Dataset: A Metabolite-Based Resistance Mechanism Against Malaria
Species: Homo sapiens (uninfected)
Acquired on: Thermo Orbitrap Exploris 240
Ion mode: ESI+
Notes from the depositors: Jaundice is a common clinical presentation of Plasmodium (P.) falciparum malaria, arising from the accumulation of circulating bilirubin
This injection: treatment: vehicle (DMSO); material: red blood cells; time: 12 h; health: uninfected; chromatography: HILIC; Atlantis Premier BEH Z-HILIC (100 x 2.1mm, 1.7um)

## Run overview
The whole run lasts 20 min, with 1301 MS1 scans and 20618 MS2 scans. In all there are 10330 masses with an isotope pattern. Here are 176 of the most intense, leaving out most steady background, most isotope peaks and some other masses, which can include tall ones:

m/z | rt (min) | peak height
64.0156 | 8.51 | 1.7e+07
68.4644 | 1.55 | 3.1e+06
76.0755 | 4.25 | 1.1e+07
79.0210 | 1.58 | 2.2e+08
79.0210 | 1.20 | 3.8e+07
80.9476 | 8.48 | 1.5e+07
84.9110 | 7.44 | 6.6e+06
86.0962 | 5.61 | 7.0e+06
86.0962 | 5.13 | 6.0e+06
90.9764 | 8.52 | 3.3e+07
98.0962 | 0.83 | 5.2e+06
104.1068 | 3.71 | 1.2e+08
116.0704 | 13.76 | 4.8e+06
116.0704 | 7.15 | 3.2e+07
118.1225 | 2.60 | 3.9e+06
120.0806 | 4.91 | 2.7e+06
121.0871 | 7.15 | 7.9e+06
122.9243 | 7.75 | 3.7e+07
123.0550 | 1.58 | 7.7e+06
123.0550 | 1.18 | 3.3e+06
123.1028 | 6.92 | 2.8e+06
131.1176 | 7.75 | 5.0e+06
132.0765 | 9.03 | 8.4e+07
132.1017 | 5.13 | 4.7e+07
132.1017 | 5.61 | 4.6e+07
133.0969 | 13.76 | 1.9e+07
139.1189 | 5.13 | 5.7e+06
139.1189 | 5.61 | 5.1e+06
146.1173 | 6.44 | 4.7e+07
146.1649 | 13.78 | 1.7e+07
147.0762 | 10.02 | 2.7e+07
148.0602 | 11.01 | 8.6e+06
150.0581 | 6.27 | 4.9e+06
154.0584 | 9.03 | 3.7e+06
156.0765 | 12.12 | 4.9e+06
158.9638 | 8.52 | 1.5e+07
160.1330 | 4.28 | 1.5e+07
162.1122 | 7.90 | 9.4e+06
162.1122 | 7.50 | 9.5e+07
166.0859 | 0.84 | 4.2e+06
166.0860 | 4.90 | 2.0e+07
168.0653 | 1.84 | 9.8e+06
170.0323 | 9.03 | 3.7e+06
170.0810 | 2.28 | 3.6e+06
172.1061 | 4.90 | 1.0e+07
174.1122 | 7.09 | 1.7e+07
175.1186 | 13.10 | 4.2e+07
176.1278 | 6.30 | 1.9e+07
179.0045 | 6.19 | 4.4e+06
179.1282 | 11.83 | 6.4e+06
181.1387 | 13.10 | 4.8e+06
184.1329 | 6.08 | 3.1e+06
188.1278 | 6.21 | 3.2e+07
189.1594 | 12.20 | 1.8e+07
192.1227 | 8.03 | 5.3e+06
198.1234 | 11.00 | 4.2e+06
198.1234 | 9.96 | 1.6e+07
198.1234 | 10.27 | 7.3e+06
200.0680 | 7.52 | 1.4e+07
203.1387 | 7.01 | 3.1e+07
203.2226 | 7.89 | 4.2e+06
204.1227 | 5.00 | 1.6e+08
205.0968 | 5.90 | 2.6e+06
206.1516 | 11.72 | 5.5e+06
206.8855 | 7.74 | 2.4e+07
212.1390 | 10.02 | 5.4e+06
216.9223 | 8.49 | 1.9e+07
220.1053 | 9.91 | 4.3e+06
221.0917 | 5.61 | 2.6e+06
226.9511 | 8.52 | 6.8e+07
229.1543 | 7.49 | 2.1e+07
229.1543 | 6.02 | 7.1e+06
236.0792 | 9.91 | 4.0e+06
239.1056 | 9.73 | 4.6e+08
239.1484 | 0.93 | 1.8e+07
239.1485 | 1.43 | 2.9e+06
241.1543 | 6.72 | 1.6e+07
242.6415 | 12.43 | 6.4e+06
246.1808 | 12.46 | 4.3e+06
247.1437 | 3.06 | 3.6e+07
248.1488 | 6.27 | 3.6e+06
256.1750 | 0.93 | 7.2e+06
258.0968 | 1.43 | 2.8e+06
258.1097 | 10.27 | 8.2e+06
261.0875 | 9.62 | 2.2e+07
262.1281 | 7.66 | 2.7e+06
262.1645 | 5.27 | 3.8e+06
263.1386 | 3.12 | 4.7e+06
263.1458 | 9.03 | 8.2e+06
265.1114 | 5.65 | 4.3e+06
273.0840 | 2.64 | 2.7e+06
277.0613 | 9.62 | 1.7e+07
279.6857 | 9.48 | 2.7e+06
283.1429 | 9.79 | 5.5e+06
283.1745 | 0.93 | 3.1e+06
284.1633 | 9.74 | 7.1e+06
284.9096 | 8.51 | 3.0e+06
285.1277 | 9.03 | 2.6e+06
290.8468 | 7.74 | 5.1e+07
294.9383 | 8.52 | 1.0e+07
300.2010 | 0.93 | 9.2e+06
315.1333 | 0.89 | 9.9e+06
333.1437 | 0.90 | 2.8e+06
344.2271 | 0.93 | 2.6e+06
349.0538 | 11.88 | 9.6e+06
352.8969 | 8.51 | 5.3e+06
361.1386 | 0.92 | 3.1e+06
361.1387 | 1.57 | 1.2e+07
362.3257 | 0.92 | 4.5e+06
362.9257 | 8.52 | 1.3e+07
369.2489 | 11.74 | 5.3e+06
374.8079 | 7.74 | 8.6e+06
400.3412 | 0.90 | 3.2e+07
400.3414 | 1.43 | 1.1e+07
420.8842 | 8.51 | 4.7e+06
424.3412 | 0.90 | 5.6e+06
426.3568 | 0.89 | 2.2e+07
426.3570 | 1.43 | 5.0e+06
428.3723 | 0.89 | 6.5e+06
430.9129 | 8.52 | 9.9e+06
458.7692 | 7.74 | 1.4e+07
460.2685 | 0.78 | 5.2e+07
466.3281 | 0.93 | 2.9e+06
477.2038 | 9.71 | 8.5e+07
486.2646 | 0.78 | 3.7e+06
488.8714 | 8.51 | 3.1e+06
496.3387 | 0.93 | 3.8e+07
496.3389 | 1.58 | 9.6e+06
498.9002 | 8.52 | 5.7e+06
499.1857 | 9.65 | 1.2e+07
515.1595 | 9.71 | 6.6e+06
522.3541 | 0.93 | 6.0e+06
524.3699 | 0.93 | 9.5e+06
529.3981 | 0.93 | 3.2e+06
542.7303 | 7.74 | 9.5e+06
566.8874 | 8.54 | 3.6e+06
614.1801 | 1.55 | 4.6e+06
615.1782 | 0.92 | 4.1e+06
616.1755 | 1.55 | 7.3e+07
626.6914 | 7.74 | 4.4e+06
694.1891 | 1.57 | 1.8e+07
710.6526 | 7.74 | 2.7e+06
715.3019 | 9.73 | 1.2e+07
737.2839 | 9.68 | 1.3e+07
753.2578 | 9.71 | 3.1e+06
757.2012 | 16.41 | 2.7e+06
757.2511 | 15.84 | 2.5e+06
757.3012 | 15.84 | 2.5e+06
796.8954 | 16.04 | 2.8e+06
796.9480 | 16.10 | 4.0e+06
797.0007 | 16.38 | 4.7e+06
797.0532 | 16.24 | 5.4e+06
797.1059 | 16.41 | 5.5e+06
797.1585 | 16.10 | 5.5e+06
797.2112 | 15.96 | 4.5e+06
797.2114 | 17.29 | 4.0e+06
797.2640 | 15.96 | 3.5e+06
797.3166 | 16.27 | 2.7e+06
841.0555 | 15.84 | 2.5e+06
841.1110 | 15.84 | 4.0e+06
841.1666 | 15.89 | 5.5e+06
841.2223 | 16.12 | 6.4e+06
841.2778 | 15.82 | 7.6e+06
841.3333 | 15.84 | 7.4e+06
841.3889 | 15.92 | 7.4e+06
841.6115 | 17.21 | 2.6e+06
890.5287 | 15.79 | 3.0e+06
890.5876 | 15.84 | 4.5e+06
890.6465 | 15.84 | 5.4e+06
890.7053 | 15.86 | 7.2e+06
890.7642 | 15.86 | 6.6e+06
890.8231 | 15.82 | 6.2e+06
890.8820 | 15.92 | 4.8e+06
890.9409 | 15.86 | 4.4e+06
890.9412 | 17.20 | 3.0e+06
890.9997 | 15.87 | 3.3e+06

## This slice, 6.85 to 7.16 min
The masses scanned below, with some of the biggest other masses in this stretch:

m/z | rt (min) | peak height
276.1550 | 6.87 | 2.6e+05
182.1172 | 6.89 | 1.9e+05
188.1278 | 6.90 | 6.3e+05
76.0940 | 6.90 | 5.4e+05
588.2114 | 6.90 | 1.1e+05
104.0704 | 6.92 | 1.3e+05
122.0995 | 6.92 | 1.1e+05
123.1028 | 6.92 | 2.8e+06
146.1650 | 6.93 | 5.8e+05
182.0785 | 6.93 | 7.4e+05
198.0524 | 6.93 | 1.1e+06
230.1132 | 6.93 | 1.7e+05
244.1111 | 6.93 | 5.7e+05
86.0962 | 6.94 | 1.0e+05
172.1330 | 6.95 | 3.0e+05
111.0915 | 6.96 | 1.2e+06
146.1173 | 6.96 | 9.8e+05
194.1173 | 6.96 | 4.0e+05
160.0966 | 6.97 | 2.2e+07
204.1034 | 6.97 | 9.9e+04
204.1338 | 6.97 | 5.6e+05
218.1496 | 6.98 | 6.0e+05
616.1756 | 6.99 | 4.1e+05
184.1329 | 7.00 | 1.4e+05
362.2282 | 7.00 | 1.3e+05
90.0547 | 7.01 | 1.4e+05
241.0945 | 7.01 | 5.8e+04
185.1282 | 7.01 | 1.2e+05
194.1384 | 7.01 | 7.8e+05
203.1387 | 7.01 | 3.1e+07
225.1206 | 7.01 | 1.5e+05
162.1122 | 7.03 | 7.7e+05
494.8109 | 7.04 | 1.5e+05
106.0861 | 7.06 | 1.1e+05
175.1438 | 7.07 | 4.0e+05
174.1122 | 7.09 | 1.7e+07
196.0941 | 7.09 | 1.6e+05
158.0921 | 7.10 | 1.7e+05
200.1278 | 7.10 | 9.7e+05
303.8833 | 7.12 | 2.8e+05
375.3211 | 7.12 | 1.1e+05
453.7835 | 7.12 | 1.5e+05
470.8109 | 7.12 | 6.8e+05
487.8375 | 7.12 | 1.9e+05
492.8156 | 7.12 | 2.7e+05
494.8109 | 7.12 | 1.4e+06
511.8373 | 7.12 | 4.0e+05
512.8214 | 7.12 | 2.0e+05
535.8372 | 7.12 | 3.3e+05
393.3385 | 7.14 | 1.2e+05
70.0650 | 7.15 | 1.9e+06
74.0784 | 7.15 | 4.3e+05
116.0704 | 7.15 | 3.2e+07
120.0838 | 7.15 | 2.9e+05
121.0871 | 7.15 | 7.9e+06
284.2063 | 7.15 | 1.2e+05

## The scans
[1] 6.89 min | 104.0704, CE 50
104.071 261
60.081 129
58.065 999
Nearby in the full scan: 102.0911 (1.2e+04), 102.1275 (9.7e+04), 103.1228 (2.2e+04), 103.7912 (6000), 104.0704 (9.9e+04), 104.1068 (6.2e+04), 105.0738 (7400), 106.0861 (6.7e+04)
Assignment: C4H10NO2+; most likely C4H9NO2 as [M+H]+. No structure assigned. Likely class: Carboxylic acids and derivatives.
Chance of each structure for C4H9NO2 [M+H]+: 0.28 2-aminobutyric acid, CCC(N)C(=O)O; 0.04 Dimethylglycine, CN(C)CC(=O)O; 0.03 N-Ethylglycine, CCNCC(=O)O; 0.65 not listed
Peak assignments: 58.065 = C3H8N+ loss of CH2O2; 60.081 = C3H10N+ loss of CO2; 104.071 = C4H10NO2+ precursor

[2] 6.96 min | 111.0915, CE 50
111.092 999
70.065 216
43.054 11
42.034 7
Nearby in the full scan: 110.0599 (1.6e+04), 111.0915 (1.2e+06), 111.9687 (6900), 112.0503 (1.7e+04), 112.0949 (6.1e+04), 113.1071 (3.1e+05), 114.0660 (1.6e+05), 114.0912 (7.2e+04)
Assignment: Ion formula C6H11N2+; adduct and structure open.
Peak assignments: 43.054 = C3H7+ loss of C3H4N2; 70.065 = C4H8N+ loss of C2H3N; 111.092 = C6H11N2+ precursor

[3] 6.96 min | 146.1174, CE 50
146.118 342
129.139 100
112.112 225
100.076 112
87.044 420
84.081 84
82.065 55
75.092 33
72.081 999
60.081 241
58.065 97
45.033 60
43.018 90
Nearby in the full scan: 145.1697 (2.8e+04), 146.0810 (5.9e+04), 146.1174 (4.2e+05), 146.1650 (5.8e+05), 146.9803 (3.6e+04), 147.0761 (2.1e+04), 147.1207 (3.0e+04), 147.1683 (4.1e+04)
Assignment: Ion formula C7H16NO2+; adduct and structure open.
Peak assignments: 43.018 = C2H3O+; 45.033 = C2H5O+; 58.065 = C3H8N+ loss of C4H8O2; 60.081 = C3H10N+ loss of C4H6O2; 72.081 = C4H10N+ loss of C3H6O2; 82.065 = C5H8N+; 84.081 = C5H10N+ loss of C2H6O2; 87.044 = C4H7O2+ loss of C3H9N; 100.076 = C5H10NO+ loss of C2H6O; 146.118 = C7H16NO2+ precursor

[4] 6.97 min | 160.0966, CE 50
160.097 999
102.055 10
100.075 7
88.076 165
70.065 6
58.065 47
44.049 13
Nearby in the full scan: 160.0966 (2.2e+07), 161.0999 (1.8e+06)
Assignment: Ion formula C7H14NO3+; adduct and structure open.
Peak assignments: 44.049 = C2H6N+; 58.065 = C3H8N+; 88.076 = C4H10NO+ loss of C3H4O2; 100.075 = C5H10NO+ loss of C2H4O2; 102.055 = C4H8NO2+ loss of C3H6O; 160.097 = C7H14NO3+ precursor

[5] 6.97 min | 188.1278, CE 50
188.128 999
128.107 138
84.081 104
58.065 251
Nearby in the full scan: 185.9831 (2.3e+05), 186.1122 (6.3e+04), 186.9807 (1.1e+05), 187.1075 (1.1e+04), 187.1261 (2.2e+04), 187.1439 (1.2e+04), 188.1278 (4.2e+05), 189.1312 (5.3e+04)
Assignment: Ion formula C9H18NO3+; adduct and structure open.
Chance of each structure for C9H18NO3 [M]+: 0.15 CC(=O)OC1CC[N+](C)(C)CCO1 (in silico); 0.03 COC(=O)C1(O)CC[N+](C)(C)CC1 (in silico); 0.82 not listed
Peak assignments: 58.065 = C3H8N+; 84.081 = C5H10N+; 128.107 = C7H14NO+ loss of C2H4O2; 188.128 = C9H18NO3+ precursor

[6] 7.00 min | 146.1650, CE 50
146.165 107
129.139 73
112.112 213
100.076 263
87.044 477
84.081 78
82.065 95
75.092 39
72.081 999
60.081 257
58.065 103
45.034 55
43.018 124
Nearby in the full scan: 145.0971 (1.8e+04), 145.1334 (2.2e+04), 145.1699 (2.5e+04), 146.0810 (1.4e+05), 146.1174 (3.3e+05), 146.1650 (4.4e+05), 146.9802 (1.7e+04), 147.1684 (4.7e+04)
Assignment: spermidine, NCCCCNCCCN; C7H19N3, [M+H]+. No standard was run. Likely class: Organonitrogen compounds.
Chance of each structure for C7H19N3 [M+H]+: 0.92 spermidine, NCCCCNCCCN; 0.08 not listed
Peak assignments: 58.065 = C3H8N+ loss of C4H12N2; 60.081 = C3H10N+ loss of C4H10N2; 72.081 = C4H10N+ (*CCCCN); 129.139 = C7H17N2+ loss of NH3; 146.165 = C7H20N3+ precursor

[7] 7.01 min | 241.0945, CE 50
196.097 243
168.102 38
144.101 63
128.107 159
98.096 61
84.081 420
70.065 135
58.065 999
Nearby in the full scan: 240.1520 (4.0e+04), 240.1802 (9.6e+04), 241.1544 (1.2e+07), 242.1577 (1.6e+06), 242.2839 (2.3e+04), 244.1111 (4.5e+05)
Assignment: Tentatively N-Acetylisoputreanine, CC(=O)NCCCNCCCC(=O)O (C9H18N2O3, [M+K]+). Likely class: Carboxylic acids and derivatives. This ion alone may not settle the call. The spectrum may be mixed.
Peak assignments: 58.065 = C3H8N+; 70.065 = C4H8N+; 84.081 = C5H10N+; 98.096 = C6H12N+; 128.107 = C7H14NO+; 144.101 = C7H14NO2+ loss of C2H4KNO

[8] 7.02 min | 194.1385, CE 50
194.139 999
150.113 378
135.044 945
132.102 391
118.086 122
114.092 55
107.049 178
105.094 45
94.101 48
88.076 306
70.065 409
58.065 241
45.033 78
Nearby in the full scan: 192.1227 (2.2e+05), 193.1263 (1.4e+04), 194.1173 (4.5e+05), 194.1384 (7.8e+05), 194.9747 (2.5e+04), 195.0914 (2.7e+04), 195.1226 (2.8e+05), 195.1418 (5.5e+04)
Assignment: Ion formula C8H20NO4+; adduct and structure open.
Peak assignments: 45.033 = C2H5O+; 58.065 = C3H8N+; 70.065 = C4H8N+; 88.076 = C4H10NO+; 114.092 = C6H12NO+; 118.086 = C5H12NO2+ loss of C3H8O2; 132.102 = C6H14NO2+ loss of C2H6O2; 150.113 = C6H16NO3+ loss of C2H4O; 194.139 = C8H20NO4+ precursor

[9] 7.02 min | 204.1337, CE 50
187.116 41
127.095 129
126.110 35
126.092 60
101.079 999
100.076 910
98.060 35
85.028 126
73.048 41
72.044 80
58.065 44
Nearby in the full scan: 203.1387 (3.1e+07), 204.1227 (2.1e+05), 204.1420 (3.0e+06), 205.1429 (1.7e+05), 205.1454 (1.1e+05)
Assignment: Low-mass fragments fit 100.076 C5H10NO+, 85.028 C4H5O2+, 72.044 C3H6NO+. The spectrum may be mixed.

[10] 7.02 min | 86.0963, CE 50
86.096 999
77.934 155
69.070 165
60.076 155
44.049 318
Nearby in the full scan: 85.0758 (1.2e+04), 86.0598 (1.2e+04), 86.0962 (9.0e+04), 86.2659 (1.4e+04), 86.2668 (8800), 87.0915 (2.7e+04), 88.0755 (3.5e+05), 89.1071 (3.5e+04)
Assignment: Ion formula C5H12N+; adduct and structure open. Possibly formed in the source.
Peak assignments: 44.049 = C2H6N+ loss of C3H6; 69.070 = C5H9+ loss of NH3; 86.096 = C5H12N+ precursor

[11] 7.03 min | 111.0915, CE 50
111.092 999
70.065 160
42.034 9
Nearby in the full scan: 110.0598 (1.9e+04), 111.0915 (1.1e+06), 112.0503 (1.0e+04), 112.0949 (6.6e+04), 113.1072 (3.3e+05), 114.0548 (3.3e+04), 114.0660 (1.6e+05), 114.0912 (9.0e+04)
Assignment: Ion formula C6H11N2+; adduct and structure open. This scan alone may not settle the call.
Peak assignments: 42.034 = C2H4N+ loss of C4H7N; 70.065 = C4H8N+ loss of C2H3N; 111.092 = C6H11N2+ precursor

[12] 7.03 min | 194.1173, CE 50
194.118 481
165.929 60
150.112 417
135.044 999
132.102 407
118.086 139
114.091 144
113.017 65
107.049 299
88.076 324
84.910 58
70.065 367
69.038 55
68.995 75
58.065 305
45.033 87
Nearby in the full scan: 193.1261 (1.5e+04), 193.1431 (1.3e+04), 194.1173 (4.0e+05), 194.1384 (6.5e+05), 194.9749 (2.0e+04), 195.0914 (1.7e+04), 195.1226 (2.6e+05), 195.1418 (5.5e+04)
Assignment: Neutral losses: C3H9N to 135.044. Low-mass fragments fit 114.091 C6H12NO+, 107.049 C7H7O+, 88.076 C4H10NO+, 70.065 C4H8N+, 58.065 C3H8N+, 45.033 C2H5O+. The spectrum may be mixed.

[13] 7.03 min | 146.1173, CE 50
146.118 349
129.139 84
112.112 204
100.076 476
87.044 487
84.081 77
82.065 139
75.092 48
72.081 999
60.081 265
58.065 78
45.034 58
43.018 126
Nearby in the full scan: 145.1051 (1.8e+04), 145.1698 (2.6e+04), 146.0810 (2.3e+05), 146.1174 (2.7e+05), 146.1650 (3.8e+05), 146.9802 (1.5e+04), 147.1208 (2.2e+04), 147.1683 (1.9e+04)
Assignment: Ion formula C7H16NO2+; adduct and structure open.
Chance of each structure for C7H16NO2 [M]+: 0.26 1-carboxypropan-2-yl(trimethyl)azanium, CC(CC(=O)O)[N+](C)(C)C; 0.05 2-carboxypropyl(trimethyl)azanium, CC(C[N+](C)(C)C)C(=O)O; 0.05 Deoxycarnitine, C[N+](C)(C)CCCC(=O)O; 0.04 (2-hydroxy-3-oxobutyl)-trimethylazanium, CC(=O)C(O)C[N+](C)(C)C; 0.04 1-acetyloxyethyl(trimethyl)azanium, CC(=O)OC(C)[N+](C)(C)C; 0.56 not listed
Peak assignments: 43.018 = C2H3O+; 45.034 = C2H5O+; 58.065 = C3H8N+ loss of C4H8O2; 60.081 = C3H10N+ loss of C4H6O2; 72.081 = C4H10N+ loss of C3H6O2; 82.065 = C5H8N+; 84.081 = C5H10N+ loss of C2H6O2; 87.044 = C4H7O2+ loss of C3H9N; 100.076 = C5H10NO+ loss of C2H6O; 146.118 = C7H16NO2+ precursor

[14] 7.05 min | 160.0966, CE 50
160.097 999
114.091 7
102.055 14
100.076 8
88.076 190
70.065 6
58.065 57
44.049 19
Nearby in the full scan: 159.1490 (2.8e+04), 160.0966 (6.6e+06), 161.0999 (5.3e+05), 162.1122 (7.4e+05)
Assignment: Ion formula C7H14NO3+; adduct and structure open.
Peak assignments: 44.049 = C2H6N+; 58.065 = C3H8N+; 88.076 = C4H10NO+ loss of C3H4O2; 100.076 = C5H10NO+ loss of C2H4O2; 102.055 = C4H8NO2+ loss of C3H6O; 160.097 = C7H14NO3+ precursor

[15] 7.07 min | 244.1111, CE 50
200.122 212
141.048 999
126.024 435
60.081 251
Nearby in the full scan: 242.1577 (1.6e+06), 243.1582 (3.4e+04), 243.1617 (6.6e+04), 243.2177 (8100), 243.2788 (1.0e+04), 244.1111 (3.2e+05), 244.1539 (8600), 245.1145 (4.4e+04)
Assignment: Likely S-methyl-ergothioneine, CSc1ncc(CC(C(=O)[O-])[N+](C)(C)C)[nH]1 (C10H17N3O2S, [M+H]+). Likely class: Carboxylic acids and derivatives.
Chance of each structure for C10H17N3O2S [M+H]+: 0.81 S-methyl-ergothioneine, CSc1ncc(CC(C(=O)[O-])[N+](C)(C)C)[nH]1; 0.19 not listed
Peak assignments: 60.081 = C3H10N+ protonated trimethylamine; 126.024 = C5H6N2S+•; 141.048 = C6H9N2S+; 200.122 = C9H18N3S+ loss of CO2

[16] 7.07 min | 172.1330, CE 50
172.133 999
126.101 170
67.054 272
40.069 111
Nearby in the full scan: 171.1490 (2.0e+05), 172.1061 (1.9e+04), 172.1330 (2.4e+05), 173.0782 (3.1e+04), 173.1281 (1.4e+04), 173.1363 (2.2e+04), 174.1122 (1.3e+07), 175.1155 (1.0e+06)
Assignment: Ion formula C9H18NO2+; adduct and structure open.

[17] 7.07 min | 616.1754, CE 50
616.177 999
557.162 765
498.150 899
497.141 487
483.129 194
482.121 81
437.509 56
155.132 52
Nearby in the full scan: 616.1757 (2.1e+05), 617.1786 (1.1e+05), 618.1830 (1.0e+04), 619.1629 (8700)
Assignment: Ranked ion formulas (unconfirmed): C24H36NNaO14P+, score 0.26.

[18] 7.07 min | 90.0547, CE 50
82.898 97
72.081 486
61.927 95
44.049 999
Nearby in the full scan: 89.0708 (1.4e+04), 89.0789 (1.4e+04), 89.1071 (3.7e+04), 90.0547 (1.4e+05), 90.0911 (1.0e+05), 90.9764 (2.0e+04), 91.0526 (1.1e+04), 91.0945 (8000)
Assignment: C3H8NO2+; most likely C3H7NO2 as [M+H]+. No structure assigned.
Chance of each structure for C3H7NO2 [M+H]+: 0.34 Sarcosine, CNCC(=O)O; 0.03 beta-Alanine, NCCC(=O)O; 0.63 not listed
Peak assignments: 44.049 = C2H6N+ loss of CH2O2

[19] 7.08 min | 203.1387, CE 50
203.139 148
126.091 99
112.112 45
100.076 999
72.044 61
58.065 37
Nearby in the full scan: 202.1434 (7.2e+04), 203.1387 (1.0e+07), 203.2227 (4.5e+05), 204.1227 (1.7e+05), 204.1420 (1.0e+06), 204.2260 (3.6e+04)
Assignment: Tentatively N-Acetylisoputreanine, CC(=O)NCCCNCCCC(=O)O (C9H18N2O3, [M+H]+). Likely class: Carboxylic acids and derivatives.
Chance of each structure for C9H18N2O3 [M+H]+: 0.68 N-Acetylisoputreanine, CC(=O)NCCCNCCCC(=O)O; 0.32 not listed
Peak assignments: 72.044 = C3H6NO+; 100.076 = C5H10NO+; 112.112 = C7H14N+ loss of C2H5NO3; 126.091 = C7H12NO+ loss of C2H7NO2; 203.139 = C9H19N2O3+ precursor

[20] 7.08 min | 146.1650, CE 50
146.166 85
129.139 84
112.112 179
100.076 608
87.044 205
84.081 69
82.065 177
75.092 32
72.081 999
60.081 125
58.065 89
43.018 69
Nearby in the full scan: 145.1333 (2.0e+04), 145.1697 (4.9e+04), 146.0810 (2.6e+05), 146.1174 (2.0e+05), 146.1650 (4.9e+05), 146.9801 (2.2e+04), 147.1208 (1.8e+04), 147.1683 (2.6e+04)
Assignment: spermidine, NCCCCNCCCN; C7H19N3, [M+H]+. No standard was run.

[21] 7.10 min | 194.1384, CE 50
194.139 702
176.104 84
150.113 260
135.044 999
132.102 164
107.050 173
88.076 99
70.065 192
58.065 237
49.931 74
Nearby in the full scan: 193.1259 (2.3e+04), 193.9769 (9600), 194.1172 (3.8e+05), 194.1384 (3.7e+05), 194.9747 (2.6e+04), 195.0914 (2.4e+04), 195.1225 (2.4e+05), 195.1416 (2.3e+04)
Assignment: Ion formula C8H20NO4+; adduct and structure open. The spectrum may be mixed.

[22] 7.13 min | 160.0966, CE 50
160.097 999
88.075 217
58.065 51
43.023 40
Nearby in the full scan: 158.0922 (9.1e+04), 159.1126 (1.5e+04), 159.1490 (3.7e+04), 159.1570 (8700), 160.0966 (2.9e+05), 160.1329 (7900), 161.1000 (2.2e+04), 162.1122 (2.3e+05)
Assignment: C7H14NO3+; most likely C7H13NO3 as [M+H]+. No structure assigned.
Chance of each structure: 0.10 4-hydroxy-1,1-dimethyl-3-pyrrolidin-1-iumcarboxylic acid, C[N+]1(C)CC(O)C(C(=O)O)C1 as [M]+; 0.06 ethyl morpholine-4-carboxylate, CCOC(=O)N1CCOCC1 as [M+H]+; 0.04 3,7,9-trioxabicyclo[3.3.1]nonan-1-ylmethanamine, NCC12COCC(COC1)O2 as [M+H]+; 0.80 not listed
Peak assignments: 58.065 = C3H8N+; 88.075 = C4H10NO+ loss of C3H4O2; 160.097 = C7H14NO3+ precursor

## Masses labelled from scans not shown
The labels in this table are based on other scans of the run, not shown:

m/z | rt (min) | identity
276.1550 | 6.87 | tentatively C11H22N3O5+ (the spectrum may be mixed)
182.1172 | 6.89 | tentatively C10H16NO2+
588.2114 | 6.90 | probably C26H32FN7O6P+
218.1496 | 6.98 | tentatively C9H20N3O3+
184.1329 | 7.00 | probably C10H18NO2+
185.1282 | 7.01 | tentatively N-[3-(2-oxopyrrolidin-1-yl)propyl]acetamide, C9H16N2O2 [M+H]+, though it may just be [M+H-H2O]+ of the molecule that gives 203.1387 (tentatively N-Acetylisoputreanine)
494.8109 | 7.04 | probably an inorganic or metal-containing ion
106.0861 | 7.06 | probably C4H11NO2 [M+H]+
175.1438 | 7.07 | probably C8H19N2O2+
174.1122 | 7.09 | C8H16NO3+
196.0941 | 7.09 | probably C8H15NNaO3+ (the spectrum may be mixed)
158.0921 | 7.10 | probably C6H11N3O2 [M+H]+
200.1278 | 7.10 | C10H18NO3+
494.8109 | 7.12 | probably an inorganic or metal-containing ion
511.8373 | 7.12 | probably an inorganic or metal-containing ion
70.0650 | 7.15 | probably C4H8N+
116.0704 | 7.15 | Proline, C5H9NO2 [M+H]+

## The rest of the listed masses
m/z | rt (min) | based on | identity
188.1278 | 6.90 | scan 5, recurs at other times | C9H18NO3+ (perhaps background, or a peak's tail)
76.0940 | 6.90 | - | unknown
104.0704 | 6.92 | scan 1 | probably C4H9NO2 [M+H]+
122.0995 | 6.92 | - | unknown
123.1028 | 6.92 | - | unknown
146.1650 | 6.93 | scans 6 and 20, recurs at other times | spermidine, C7H19N3 [M+H]+ (perhaps background, or a peak's tail)
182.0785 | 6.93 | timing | probably [M+Na]+ of the molecule that gives 160.0966 (C7H13NO3)
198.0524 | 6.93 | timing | probably [M+K]+ of the molecule that gives 160.0966 (C7H13NO3)
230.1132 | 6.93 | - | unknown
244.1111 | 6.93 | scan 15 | likely S-methyl-ergothioneine, C10H17N3O2S [M+H]+
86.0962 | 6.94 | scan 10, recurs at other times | C5H12N+ (perhaps background, or a peak's tail)
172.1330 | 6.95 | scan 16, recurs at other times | probably C9H18NO2+ (perhaps background, or a peak's tail)
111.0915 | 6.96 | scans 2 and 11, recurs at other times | C6H11N2+ (perhaps background, or a peak's tail)
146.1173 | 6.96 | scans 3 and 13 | C7H16NO2+
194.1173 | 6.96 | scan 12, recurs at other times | unknown (perhaps background, or a peak's tail)
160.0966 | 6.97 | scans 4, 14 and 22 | probably C7H13NO3 [M+H]+
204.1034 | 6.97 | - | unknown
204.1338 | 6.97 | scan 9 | unknown
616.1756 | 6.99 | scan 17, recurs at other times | unknown (perhaps background, or a peak's tail)
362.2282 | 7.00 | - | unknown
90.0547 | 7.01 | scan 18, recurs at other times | probably C3H7NO2 [M+H]+ (perhaps background, or a peak's tail)
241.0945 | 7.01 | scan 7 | tentatively N-Acetylisoputreanine, C9H18N2O3 [M+K]+ (the spectrum may be mixed)
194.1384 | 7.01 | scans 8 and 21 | C8H20NO4+
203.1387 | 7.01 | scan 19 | tentatively N-Acetylisoputreanine, C9H18N2O3 [M+H]+
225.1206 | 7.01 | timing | probably [M+Na]+ of the molecule that gives 203.1387 (tentatively N-Acetylisoputreanine)
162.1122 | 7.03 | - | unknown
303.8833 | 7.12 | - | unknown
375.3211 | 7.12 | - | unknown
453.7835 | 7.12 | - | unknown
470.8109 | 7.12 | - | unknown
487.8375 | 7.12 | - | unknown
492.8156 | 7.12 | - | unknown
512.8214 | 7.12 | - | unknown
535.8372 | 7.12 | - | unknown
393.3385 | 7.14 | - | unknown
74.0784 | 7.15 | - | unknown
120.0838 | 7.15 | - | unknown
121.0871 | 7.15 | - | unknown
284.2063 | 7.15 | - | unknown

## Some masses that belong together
- At 6.97 min, 3 masses probably come from one molecule, C7H13NO3: 160.0966 [M+H]+, 182.0785 [M+Na]+ and 198.0524 [M+K]+.
- At 7.01 min, 2 masses probably come from one molecule, tentatively N-Acetylisoputreanine (C9H18N2O3): 203.1387 [M+H]+ and 225.1206 [M+Na]+.